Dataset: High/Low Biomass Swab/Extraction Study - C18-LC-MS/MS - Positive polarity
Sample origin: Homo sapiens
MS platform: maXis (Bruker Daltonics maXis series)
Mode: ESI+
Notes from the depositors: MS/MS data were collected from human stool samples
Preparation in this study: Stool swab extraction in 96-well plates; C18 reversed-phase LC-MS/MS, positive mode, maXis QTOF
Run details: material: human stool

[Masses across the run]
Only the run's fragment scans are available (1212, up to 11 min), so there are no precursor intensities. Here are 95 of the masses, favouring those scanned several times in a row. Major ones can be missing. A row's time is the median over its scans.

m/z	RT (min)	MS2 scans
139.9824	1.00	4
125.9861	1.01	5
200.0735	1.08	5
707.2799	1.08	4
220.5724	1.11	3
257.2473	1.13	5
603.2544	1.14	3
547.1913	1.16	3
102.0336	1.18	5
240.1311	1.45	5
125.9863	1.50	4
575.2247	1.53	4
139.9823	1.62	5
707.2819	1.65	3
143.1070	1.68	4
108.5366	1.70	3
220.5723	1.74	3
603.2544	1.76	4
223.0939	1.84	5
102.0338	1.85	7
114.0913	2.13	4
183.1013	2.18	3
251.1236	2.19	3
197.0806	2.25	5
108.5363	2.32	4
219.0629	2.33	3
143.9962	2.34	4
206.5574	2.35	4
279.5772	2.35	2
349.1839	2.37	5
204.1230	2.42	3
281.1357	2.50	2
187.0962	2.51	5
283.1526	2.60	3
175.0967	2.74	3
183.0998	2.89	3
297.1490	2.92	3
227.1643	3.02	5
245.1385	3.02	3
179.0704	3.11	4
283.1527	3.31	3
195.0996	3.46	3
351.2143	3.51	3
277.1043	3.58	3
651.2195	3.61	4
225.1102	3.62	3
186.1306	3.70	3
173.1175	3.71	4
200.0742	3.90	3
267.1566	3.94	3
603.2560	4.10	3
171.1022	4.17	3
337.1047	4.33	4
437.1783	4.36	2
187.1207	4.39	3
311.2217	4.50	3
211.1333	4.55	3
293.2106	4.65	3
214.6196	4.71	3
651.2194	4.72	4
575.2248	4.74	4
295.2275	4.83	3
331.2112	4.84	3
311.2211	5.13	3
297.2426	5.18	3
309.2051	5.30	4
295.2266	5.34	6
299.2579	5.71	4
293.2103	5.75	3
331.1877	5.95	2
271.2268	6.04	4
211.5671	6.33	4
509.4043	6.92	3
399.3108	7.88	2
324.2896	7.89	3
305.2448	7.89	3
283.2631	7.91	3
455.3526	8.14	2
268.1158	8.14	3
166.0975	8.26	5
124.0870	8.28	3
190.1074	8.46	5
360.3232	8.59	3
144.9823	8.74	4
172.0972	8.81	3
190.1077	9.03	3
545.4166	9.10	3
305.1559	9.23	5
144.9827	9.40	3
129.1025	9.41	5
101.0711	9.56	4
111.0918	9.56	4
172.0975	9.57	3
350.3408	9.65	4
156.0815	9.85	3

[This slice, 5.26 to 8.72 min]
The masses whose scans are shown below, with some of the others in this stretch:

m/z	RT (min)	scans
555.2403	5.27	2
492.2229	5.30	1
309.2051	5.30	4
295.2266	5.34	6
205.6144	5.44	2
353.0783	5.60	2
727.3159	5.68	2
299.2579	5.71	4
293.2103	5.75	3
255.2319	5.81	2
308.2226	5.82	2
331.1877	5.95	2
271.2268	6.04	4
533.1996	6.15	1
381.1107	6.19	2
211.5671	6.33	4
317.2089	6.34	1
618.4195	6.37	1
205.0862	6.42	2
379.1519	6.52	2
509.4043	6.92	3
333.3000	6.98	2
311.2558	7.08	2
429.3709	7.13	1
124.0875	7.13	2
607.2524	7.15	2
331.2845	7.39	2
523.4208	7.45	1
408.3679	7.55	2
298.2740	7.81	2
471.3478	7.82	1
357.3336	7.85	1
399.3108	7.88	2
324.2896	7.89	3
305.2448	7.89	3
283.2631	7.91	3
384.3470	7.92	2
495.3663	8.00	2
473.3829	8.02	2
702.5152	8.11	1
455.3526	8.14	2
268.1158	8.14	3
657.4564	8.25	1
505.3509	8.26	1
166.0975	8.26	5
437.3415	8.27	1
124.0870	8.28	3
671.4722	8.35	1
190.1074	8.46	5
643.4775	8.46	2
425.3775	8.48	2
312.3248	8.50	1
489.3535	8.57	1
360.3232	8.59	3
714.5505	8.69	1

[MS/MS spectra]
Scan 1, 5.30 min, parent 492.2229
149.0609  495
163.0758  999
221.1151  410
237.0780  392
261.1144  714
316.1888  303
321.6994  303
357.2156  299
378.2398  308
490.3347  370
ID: Neutral losses: C6H8O6 to 316.1888.

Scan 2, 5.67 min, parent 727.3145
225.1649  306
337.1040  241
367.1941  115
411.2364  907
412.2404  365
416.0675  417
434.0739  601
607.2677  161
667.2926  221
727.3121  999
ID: Neutral losses: C2H4O2 to 667.2926.

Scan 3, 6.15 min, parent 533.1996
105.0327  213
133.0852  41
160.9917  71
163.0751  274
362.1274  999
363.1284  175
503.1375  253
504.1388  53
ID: Candidate ion formulas, none certain: C22H33N2O13+ 0.14.

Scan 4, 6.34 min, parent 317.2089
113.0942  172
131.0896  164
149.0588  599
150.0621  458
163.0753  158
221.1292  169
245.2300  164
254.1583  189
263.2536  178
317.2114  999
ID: Composition C18H30NaO3+; not identified further. Another ion of the same compound would help confirm this.

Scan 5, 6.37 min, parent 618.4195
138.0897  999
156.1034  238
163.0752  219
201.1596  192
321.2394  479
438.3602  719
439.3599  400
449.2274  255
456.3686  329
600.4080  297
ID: Neutral losses: H2O to 600.4080, C6H10O5 to 456.3686. Small ions: 156.1034 C8H14NO2+.

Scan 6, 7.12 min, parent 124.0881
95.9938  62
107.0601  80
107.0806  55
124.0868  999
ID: Tentative composition C6H10N3+. A better scan would help confirm this.

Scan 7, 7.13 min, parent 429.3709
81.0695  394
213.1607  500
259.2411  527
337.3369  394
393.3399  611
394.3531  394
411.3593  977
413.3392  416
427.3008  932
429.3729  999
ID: Neutral losses: H2O to 411.3593. Tentative composition C29H49O2+. A better scan would help confirm this. Much of the strong signal is not assigned to this ion.

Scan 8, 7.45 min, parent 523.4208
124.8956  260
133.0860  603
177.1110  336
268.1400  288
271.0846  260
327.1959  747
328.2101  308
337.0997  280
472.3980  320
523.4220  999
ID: Composition C28H59O8+; not identified further. A better scan would help confirm this. Much of the strong signal is not assigned to this ion.

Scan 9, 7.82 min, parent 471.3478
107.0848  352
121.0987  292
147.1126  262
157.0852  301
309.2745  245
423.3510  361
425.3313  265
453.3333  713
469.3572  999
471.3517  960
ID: Tentative composition C30H47O4+. Much of the strong signal is not assigned to this ion.

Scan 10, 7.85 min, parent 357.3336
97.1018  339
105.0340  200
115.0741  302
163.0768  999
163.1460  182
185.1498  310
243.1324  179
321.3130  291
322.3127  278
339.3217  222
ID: Neutral losses: H2O to 339.3217, 2 H2O to 321.3130. Tentative composition C22H45O3+. A better scan would help confirm this. Much of the strong signal is not assigned to this ion.

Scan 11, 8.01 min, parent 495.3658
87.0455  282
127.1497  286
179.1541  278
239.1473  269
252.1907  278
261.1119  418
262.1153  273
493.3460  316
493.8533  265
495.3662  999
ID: Composition C27H52NaO6+; not identified further. Another ion of the same compound would help confirm this. Much of the strong signal is not assigned to this ion.

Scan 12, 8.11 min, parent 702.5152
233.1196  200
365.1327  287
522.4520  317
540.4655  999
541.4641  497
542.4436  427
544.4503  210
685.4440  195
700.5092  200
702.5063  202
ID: Neutral losses: C6H10O5 to 540.4655, C6H12O6 to 522.4520.

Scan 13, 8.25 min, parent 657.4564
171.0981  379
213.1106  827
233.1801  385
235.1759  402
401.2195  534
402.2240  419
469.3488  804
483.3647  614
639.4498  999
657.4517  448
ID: Tentative composition C36H65O10+. A better scan would help confirm this.

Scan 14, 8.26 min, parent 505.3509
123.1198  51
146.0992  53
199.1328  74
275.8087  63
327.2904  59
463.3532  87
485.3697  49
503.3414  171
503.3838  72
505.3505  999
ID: Not annotated.

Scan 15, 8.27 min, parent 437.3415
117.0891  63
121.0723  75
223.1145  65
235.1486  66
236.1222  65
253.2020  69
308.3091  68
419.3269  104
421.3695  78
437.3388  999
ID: Tentative composition C30H45O2+. A better scan would help confirm this.

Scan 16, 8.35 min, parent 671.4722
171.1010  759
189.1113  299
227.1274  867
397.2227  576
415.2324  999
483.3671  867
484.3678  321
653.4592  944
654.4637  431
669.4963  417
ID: Neutral losses: H2O to 653.4592. Tentative composition C37H67O10+.

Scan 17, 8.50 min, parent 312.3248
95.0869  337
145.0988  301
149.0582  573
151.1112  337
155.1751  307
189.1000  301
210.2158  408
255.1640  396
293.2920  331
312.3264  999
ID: Small ions: 95.0869 C7H11+.

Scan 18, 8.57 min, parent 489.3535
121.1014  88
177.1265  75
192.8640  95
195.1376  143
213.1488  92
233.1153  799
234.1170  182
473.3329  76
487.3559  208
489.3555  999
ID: Small ions: 121.1014 C9H13+.

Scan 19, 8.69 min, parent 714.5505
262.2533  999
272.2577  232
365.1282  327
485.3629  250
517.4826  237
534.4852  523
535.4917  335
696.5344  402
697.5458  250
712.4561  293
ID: Neutral losses: C6H12O6 to 534.4852. Likely the lipid HexCer 34:2;O3 (C40H75NO9, [M+H]+).

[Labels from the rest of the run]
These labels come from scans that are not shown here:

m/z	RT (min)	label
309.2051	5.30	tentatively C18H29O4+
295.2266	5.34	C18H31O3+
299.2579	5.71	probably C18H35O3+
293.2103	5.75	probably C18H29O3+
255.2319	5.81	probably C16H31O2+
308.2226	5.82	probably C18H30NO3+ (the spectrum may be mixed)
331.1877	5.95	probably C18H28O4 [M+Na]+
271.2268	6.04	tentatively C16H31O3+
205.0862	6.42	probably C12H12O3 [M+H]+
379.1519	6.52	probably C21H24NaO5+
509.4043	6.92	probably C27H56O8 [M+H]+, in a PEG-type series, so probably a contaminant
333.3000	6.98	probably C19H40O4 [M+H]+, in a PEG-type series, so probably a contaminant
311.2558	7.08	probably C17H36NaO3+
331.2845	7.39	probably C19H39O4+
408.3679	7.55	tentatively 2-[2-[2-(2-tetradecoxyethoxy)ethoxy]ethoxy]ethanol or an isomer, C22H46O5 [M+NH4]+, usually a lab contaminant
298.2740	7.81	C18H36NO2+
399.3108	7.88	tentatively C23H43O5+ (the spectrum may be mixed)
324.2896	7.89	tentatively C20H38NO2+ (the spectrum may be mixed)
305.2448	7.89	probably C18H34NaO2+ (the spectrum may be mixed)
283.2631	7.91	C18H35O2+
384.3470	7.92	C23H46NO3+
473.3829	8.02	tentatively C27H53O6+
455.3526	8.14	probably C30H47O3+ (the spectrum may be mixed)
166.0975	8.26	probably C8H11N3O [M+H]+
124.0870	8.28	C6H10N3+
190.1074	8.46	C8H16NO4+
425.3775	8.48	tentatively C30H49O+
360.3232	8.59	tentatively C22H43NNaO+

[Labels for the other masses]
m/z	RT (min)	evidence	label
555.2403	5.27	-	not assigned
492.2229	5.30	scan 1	not assigned
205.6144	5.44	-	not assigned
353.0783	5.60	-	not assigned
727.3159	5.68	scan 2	not assigned
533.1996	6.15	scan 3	not assigned
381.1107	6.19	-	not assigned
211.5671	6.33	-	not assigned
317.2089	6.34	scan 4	probably C18H30NaO3+
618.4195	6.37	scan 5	not assigned
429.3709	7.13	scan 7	tentatively C29H49O2+ (the spectrum may be mixed)
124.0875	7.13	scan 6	tentatively C6H10N3+
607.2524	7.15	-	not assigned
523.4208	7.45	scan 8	probably C28H59O8+ (the spectrum may be mixed)
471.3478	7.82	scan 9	tentatively C30H47O4+ (the spectrum may be mixed)
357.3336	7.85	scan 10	tentatively C22H45O3+ (the spectrum may be mixed)
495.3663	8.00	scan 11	probably C27H52NaO6+ (the spectrum may be mixed)
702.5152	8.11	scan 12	not assigned
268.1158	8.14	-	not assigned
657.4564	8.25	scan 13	tentatively C36H65O10+
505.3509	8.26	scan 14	not assigned
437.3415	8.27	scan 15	tentatively C30H45O2+
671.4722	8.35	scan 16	tentatively C37H67O10+
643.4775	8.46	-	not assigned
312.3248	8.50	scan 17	not assigned
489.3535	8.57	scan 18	not assigned
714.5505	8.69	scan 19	likely HexCer 34:2;O3, C40H75NO9 [M+H]+